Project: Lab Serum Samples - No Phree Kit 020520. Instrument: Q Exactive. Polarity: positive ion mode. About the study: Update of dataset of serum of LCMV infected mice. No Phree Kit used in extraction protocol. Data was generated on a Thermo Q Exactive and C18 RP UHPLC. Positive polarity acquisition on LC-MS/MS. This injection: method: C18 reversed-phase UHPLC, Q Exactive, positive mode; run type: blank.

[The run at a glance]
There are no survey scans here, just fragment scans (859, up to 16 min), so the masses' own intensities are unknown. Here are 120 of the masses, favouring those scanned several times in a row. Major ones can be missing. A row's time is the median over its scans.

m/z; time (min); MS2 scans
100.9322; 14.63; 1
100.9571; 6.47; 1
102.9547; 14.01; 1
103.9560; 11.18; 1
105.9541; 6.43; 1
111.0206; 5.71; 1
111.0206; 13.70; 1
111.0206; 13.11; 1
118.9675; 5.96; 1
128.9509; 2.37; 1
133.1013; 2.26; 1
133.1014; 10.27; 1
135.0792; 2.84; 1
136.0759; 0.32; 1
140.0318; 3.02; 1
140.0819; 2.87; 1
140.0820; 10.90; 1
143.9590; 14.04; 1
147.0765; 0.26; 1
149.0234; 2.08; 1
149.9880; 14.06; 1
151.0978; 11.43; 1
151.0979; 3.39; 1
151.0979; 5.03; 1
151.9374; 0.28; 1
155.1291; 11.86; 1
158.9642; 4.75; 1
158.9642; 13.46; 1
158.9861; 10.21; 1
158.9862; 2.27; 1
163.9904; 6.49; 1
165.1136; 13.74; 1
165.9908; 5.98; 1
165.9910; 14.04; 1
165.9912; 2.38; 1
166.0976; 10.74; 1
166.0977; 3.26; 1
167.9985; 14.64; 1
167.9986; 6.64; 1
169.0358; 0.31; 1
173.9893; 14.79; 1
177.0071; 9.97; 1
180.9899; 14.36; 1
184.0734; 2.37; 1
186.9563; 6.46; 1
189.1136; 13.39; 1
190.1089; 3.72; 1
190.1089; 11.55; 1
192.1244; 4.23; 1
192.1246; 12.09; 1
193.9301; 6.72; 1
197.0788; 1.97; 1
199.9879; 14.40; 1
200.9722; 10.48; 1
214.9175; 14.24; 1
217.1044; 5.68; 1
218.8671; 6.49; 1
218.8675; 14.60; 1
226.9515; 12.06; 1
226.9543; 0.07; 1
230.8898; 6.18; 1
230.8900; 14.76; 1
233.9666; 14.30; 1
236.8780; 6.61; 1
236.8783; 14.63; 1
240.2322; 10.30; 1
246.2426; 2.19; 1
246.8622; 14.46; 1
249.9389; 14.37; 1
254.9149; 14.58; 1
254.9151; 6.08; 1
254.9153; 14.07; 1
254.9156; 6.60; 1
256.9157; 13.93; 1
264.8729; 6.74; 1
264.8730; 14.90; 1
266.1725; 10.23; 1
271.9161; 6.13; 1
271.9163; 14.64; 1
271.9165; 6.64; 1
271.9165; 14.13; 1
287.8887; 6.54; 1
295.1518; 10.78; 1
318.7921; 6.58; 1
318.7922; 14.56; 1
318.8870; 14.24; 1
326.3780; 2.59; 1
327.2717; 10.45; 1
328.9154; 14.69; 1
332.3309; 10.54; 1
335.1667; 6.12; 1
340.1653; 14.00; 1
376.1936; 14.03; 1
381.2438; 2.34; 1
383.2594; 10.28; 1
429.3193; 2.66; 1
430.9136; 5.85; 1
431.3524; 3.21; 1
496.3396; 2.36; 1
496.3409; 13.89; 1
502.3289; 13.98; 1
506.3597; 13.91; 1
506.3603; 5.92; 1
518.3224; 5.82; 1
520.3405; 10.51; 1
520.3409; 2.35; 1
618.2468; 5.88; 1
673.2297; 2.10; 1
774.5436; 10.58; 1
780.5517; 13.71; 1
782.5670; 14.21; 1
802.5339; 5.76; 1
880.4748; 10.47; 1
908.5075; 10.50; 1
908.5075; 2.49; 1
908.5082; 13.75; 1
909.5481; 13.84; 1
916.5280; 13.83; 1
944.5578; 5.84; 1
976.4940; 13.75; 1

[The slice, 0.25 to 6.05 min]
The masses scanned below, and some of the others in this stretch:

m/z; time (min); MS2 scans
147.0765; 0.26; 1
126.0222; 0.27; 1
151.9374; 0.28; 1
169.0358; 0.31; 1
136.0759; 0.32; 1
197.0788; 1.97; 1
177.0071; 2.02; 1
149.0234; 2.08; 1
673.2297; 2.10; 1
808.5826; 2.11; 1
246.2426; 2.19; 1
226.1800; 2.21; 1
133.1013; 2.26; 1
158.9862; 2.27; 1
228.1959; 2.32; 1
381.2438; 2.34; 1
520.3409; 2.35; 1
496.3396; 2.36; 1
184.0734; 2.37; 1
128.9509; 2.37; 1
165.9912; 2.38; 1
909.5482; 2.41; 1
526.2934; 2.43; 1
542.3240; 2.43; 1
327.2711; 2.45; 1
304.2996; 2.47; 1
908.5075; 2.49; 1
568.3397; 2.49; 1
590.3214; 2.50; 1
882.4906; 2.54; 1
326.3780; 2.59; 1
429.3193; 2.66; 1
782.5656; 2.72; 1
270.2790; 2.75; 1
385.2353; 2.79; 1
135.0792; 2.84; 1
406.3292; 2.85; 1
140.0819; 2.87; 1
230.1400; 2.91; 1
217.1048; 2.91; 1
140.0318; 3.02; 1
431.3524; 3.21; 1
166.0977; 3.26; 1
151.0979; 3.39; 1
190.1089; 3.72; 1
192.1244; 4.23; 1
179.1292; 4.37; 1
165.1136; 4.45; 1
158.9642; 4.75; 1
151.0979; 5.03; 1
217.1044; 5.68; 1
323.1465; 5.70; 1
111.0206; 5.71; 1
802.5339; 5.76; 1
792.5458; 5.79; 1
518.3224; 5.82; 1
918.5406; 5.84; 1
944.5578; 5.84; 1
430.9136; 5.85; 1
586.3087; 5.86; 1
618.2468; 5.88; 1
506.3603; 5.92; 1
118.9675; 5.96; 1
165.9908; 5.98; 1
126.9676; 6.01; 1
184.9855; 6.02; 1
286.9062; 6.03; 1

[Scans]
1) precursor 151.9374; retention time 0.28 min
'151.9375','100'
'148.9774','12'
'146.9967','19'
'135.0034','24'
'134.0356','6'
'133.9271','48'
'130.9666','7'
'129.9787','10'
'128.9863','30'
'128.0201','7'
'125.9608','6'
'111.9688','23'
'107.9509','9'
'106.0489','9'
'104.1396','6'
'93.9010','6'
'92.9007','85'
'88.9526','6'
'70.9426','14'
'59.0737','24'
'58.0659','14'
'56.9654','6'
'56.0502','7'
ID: Mass differences fit H2O to 133.9271.

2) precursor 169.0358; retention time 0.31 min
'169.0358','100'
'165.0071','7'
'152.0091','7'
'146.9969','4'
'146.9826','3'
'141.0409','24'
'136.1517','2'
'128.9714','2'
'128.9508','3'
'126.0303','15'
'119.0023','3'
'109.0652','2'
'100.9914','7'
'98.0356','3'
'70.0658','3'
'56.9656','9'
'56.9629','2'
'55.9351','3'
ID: Tentatively Uric acid, O=c1[nH]c(=O)c2[nH]c(O)nc2[nH]1 (C5H4N4O3, [M+H]+). Likely class: Imidazopyrimidines.
Assigned peaks:
98.0356 C3H4N3O+ loss of C2HNO2
126.0303 C4H4N3O2+ loss of HNCO
141.0409 C4H5N4O2+ loss of CO
169.0358 precursor
Candidates for C5H4N4O3 [M+H]+, with the chance of each:
Uric acid, O=c1[nH]c(=O)c2[nH]c(O)nc2[nH]1, p=64%
2,4-dihydro-1H-pyrazolo[4,3-d]pyrimidine-3,5,7-trione, O=c1[nH]c(=O)c2[nH][nH]c(=O)c2[nH]1, p=3%
other, p=33%

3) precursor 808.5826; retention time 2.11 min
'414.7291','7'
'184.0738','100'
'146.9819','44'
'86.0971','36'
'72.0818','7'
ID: Probably PC 38:5, C46H82NO8P, as [M+H]+.
Assigned peaks:
72.0818 C4H10N+
86.0971 C5H12N+
184.0738 C5H15NO4P+

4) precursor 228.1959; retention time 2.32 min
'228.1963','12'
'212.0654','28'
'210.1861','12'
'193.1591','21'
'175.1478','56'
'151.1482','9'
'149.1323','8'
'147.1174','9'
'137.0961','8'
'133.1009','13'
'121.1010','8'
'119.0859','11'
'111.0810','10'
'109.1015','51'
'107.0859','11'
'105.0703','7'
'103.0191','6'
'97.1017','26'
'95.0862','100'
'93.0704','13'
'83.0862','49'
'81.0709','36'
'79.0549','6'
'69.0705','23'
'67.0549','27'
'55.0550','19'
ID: Likely formula C13H25NO2 ([M+H]+, ion C13H26NO2+).
Assigned peaks:
55.0550 C4H7+ loss of C9H19NO2
67.0549 C5H7+ loss of C8H19NO2
69.0705 C5H9+ loss of C8H17NO2
79.0549 C6H7+
81.0709 C6H9+ loss of C7H17NO2
83.0862 C6H11+ loss of C7H15NO2
93.0704 C7H9+
95.0862 C7H11+ loss of C6H15NO2
97.1017 C7H13+ loss of C6H13NO2
105.0703 C8H9+
107.0859 C8H11+
109.1015 C8H13+ loss of C5H13NO2
111.0810 C7H11O+ loss of C6H15NO
119.0859 C9H11+
121.1010 C9H13+
133.1009 C10H13+
147.1174 C11H15+
149.1323 C11H17+
151.1482 C11H19+ loss of C2H7NO2
193.1591 C13H21O+ loss of H2O + NH3
210.1861 C13H24NO+ loss of H2O
228.1963 precursor

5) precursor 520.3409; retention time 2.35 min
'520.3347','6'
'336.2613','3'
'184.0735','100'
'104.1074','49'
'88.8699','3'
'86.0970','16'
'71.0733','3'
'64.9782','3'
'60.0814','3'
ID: lysophosphatidylcholine; LPC 18:2; C26H50NO7P; [M+H]+.
Assigned peaks:
86.0970 C5H12N+
104.1074 C5H14NO+
184.0735 C5H15NO4P+

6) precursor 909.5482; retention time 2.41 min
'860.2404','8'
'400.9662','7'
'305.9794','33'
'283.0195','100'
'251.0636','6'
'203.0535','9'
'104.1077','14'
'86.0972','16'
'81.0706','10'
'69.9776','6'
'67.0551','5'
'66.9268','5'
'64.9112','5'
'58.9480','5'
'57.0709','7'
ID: By mass alone: 104.1077 C5H14NO+, 86.0972 C5H12N+, 81.0706 C6H9+, 67.0551 C5H7+. Possible markers: 86.0972 (leucine or isoleucine immonium).

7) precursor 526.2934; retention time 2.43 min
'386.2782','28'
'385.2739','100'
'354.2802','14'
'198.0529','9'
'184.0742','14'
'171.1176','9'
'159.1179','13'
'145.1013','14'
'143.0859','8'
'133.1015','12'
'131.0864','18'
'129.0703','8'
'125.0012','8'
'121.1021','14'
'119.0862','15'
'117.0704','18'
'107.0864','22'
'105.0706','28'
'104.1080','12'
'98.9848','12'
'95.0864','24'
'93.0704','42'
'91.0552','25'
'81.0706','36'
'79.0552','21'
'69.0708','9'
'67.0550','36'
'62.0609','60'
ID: Ion formula C27H45NO7P+; adduct and structure open. Likely class: Glycerophospholipids.
Assigned peaks:
62.0609 C2H8NO+
67.0550 C5H7+
69.0708 C5H9+
79.0552 C6H7+
81.0706 C6H9+
91.0552 C7H7+
93.0704 C7H9+
95.0864 C7H11+
98.9848 H4O4P+
104.1080 C5H14NO+
105.0706 C8H9+
107.0864 C8H11+
117.0704 C9H9+
119.0862 C9H11+
121.1021 C9H13+
125.0012 C2H6O4P+
129.0703 C10H9+
131.0864 C10H11+
133.1015 C10H13+
143.0859 C11H11+
145.1013 C11H13+
159.1179 C12H15+
171.1176 C13H15+
184.0742 C5H15NO4P+
198.0529 C5H13NO5P+
354.2802 C24H36NO+ loss of C3H9O6P

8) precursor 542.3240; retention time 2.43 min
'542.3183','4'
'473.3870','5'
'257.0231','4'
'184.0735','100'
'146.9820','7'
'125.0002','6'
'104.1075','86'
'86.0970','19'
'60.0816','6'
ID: Elutes with scan 5, and the two masses fit one molecule, C26H50NO7P, as [M+H]+ there and [M+Na]+ here. Without that clue: Probably LPC 20:5, C28H48NO7P, as [M+H]+.
Assigned peaks:
60.0816 C3H10N+
86.0970 C5H12N+
104.1075 C5H14NO+
125.0002 C2H6O4P+
184.0735 C5H15NO4P+
257.0231 C10H10O6P+

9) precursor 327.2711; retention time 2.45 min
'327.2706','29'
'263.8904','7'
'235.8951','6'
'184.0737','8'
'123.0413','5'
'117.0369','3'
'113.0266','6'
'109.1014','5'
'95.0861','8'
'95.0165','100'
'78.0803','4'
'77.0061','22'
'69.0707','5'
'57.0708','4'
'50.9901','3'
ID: By mass alone: 95.0861 C7H11+, 69.0707 C5H9+.

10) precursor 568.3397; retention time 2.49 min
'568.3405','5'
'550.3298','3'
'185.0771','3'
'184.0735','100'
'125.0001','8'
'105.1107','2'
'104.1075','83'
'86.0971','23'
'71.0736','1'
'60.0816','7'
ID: LPC 22:6, C30H50NO7P, [M+H]+; lysophosphatidylcholine by its class-specific fragments.
Assigned peaks:
60.0816 C3H10N+
86.0971 C5H12N+
104.1075 C5H14NO+
125.0001 C2H6O4P+
184.0735 C5H15NO4P+
568.3405 precursor

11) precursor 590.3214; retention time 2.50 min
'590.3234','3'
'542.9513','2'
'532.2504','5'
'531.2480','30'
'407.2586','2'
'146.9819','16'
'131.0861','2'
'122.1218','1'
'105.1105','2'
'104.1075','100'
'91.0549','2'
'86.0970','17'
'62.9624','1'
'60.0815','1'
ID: Appears at about the same time as scan 10, and the two masses fit one molecule, C30H50NO7P, as [M+H]+ there and [M+Na]+ here. Tentatively the lipid LPC 22:6 (C30H50NO7P, [M+Na]+).
Assigned peaks:
86.0970 C5H12N+
104.1075 C5H14NO+
146.9819 C2H5NaO4P+
590.3234 precursor

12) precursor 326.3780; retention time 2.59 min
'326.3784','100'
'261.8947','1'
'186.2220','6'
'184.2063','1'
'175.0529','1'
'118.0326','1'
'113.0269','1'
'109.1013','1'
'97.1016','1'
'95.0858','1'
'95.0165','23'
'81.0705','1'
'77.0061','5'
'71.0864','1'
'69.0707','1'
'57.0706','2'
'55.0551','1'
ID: Tentative composition C22H48N+. This spectrum alone may not be enough to confirm it.

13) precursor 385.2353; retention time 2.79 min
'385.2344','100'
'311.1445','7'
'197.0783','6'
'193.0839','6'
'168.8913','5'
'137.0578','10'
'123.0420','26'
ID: Likely formula C22H34O4 ([M+Na]+, ion C22H34NaO4+). Likely class: Benzene and substituted derivatives. A better scan would help confirm this.
Assigned peaks:
123.0420 C5H8NaO2+
137.0578 C6H10NaO2+
193.0839 C9H14NaO3+ loss of C13H20O
197.0783 C8H14NaO4+ loss of C14H20
385.2344 precursor
Candidates for C22H34O4 [M+Na]+, with the chance of each:
Diheptyl phthalate, CCCCCCCOC(=O)c1ccccc1C(=O)OCCCCCCC, p=28%
Diisoheptyl phthalate, CC(C)CCCCOC(=O)c1ccccc1C(=O)OCCCCC(C)C, p=7%
bis(3-methylhexyl) benzene-1,2-dicarboxylate, CCCC(C)CCOC(=O)c1ccccc1C(=O)OCCC(C)CCC, p=7%
other, p=58%

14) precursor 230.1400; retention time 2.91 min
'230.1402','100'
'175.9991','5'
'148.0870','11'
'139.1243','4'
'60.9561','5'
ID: Tentative composition C12H16N5+. Another ion of the same compound would help confirm this.

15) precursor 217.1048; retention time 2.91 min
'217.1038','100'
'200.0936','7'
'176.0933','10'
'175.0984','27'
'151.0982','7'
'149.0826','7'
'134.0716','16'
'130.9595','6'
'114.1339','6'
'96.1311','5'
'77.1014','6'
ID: By mass alone: 151.0982 C7H11N4+, 149.0826 C7H9N4+, 134.0716 C7H8N3+.

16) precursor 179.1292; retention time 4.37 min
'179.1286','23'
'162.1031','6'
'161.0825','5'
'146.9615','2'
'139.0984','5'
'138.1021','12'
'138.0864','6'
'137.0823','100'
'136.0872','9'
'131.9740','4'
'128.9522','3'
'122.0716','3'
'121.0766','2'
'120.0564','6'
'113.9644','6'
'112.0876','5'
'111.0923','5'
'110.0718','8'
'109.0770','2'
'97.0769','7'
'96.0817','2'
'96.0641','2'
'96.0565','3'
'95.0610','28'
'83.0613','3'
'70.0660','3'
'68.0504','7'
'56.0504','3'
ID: Ion formula C9H15N4+; adduct and structure open.
Assigned peaks:
68.0504 C4H6N+ loss of C5H9N3
95.0610 C5H7N2+ loss of C4H8N2
97.0769 C5H9N2+ loss of C4H6N2
110.0718 C5H8N3+ loss of C4H7N
111.0923 C6H11N2+ loss of C3H4N2
112.0876 C5H10N3+ loss of C4H5N
120.0564 C6H6N3+ loss of C3H9N
136.0872 C7H10N3+ loss of C2H5N
137.0823 C6H9N4+ loss of C3H6
139.0984 C6H11N4+ loss of C3H4
162.1031 C9H12N3+ loss of NH3
179.1286 precursor

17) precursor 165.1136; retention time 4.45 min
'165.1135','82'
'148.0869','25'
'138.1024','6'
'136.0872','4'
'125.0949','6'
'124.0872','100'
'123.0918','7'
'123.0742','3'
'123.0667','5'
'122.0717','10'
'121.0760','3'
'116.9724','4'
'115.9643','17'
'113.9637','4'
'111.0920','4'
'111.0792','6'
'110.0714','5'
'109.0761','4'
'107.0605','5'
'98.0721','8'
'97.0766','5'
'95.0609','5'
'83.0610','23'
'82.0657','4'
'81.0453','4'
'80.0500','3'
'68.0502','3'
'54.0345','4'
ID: Ion formula C8H13N4+; adduct and structure open.
Assigned peaks:
54.0345 C3H4N+ loss of C5H9N3
82.0657 C5H8N+ loss of C3H5N3
83.0610 C4H7N2+ loss of C4H6N2
95.0609 C5H7N2+ loss of C3H6N2
97.0766 C5H9N2+ loss of C3H4N2
98.0721 C4H8N3+ loss of C4H5N
107.0605 C6H7N2+ loss of C2H6N2
109.0761 C6H9N2+ loss of C2H4N2
110.0714 C5H8N3+ loss of C3H5N
111.0920 C6H11N2+ loss of C2H2N2
122.0717 C6H8N3+ loss of C2H5N
123.0667 C5H7N4+ loss of C3H6
123.0918 C7H11N2+ loss of CH2N2
124.0872 C6H10N3+ loss of C2H3N
138.1024 C7H12N3+ loss of HCN
148.0869 C8H10N3+ loss of NH3
165.1135 precursor

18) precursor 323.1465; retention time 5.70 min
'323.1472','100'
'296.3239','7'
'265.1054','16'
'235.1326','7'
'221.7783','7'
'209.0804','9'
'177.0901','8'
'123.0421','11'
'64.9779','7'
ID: Likely formula C15H24O6 ([M+Na]+, ion C15H24NaO6+).

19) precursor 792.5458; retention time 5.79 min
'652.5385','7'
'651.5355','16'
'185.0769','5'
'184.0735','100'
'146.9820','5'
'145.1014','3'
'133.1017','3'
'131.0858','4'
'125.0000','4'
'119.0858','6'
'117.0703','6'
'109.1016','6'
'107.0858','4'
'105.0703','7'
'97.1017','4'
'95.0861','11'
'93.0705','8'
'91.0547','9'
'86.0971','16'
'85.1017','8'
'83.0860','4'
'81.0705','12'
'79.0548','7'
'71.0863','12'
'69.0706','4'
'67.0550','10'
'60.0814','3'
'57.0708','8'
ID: By mass alone: 119.0858 C9H11+, 117.0703 C9H9+, 109.1016 C8H13+, 105.0703 C8H9+, 95.0861 C7H11+, 93.0705 C7H9+, 91.0547 C7H7+, 86.0971 C5H12N+, 85.1017 C6H13+, 81.0705 C6H9+, 79.0548 C6H7+, 71.0863 C5H11+, 67.0550 C5H7+, 57.0708 C4H9+.

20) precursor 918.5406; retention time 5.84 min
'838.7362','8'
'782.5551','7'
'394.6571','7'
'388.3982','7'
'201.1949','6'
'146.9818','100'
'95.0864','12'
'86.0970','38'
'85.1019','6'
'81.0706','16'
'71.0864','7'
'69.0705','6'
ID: By mass alone: 95.0864 C7H11+, 86.0970 C5H12N+, 85.1019 C6H13+, 81.0706 C6H9+, 71.0864 C5H11+, 69.0705 C5H9+. Possible markers: 86.0970 (leucine or isoleucine immonium).

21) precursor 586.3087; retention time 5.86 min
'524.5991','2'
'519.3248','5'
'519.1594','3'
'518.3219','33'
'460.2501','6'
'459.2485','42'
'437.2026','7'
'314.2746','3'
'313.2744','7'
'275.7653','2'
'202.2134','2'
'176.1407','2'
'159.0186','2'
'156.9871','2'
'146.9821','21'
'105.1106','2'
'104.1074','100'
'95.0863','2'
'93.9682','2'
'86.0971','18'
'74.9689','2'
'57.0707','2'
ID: By mass alone: 104.1074 C5H14NO+, 86.0971 C5H12N+. Possible markers: 104.1074 (choline), 86.0971 (leucine or isoleucine immonium).

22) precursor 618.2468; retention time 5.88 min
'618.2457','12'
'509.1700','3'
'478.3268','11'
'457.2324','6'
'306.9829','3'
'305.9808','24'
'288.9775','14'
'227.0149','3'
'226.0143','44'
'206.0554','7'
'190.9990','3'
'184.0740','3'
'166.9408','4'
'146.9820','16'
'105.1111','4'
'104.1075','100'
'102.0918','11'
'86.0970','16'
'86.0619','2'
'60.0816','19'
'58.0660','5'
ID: By mass alone: 104.1075 C5H14NO+, 102.0918 C5H12NO+, 86.0970 C5H12N+, 60.0816 C3H10N+, 58.0660 C3H8N+. Possible markers: 104.1075 (choline).

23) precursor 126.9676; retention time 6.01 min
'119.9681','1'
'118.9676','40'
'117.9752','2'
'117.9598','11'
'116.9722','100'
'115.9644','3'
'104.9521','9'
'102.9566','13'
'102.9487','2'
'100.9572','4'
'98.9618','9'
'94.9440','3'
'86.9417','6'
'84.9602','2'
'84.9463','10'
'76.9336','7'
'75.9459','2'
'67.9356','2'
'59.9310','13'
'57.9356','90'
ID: Reads as inorganic or metal-containing ion.

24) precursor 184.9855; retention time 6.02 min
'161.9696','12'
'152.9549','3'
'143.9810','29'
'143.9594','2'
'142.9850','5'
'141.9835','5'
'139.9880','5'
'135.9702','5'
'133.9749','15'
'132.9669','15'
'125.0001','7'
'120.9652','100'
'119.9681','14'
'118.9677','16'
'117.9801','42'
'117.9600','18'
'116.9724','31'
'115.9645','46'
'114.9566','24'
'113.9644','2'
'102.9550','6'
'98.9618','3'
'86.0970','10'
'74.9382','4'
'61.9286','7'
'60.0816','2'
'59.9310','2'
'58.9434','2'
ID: Reads as inorganic or metal-containing ion.

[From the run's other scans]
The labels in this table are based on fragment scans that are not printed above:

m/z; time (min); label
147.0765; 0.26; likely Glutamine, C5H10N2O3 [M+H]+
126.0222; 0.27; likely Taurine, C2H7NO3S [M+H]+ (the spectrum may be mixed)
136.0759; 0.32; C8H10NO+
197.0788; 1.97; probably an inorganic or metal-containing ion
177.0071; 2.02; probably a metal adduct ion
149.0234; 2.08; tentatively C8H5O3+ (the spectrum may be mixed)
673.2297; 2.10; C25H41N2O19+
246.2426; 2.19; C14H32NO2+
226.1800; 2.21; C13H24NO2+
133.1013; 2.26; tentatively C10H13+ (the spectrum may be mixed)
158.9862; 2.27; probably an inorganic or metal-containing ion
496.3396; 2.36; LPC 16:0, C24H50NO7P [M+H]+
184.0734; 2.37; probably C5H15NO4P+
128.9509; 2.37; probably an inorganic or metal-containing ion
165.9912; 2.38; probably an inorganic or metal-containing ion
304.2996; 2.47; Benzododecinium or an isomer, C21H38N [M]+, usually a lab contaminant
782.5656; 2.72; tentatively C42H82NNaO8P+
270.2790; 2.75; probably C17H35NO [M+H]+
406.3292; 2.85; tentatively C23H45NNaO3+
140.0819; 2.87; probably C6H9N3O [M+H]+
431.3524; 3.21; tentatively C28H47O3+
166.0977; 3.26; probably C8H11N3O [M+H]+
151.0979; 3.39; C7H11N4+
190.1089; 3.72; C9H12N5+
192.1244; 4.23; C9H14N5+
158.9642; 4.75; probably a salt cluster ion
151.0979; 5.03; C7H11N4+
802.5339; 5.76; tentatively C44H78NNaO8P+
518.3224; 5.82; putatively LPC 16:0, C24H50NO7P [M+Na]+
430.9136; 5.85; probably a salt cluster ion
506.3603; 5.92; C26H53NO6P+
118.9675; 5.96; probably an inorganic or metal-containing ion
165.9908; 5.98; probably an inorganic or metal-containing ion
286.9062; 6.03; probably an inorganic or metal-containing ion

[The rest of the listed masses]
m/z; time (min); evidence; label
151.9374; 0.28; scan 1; unlabelled
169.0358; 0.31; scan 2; tentatively Uric acid, C5H4N4O3 [M+H]+
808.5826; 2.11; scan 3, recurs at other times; likely PC 38:5, C46H82NO8P [M+H]+ (perhaps background, or a peak's tail)
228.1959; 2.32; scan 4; probably C13H25NO2 [M+H]+
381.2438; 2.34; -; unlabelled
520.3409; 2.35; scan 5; LPC 18:2, C26H50NO7P [M+H]+
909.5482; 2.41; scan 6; unlabelled
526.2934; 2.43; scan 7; C27H45NO7P+
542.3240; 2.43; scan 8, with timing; likely LPC 20:5, C28H48NO7P [M+H]+, though it may just be [M+Na]+ of the molecule that gives 520.3409 (LPC 18:2)
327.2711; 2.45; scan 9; unlabelled
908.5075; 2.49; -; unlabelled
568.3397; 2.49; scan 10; LPC 22:6, C30H50NO7P [M+H]+
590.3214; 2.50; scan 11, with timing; probably [M+Na]+ of the molecule that gives 568.3397 (LPC 22:6)
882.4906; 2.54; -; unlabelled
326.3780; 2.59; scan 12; tentatively C22H48N+
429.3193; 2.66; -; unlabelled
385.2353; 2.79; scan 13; probably C22H34O4 [M+Na]+
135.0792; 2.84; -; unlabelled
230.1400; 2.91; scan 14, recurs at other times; tentatively C12H16N5+ (perhaps background, or a peak's tail)
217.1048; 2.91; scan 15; unlabelled
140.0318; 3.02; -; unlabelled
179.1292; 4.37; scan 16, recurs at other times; C9H15N4+ (perhaps background, or a peak's tail)
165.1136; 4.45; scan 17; C8H13N4+
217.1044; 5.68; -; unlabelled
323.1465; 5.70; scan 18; probably C15H24O6 [M+Na]+
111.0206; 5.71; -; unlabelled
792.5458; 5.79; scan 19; unlabelled
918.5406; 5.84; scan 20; unlabelled
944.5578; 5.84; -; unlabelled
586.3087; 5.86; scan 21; unlabelled
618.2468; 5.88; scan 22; unlabelled
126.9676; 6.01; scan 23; probably an inorganic or metal-containing ion
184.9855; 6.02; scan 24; probably an inorganic or metal-containing ion

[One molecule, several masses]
- At 2.49 min, 2 masses probably come from one molecule, LPC 22:6 (C30H50NO7P): 568.3397 [M+H]+ and 590.3214 [M+Na]+.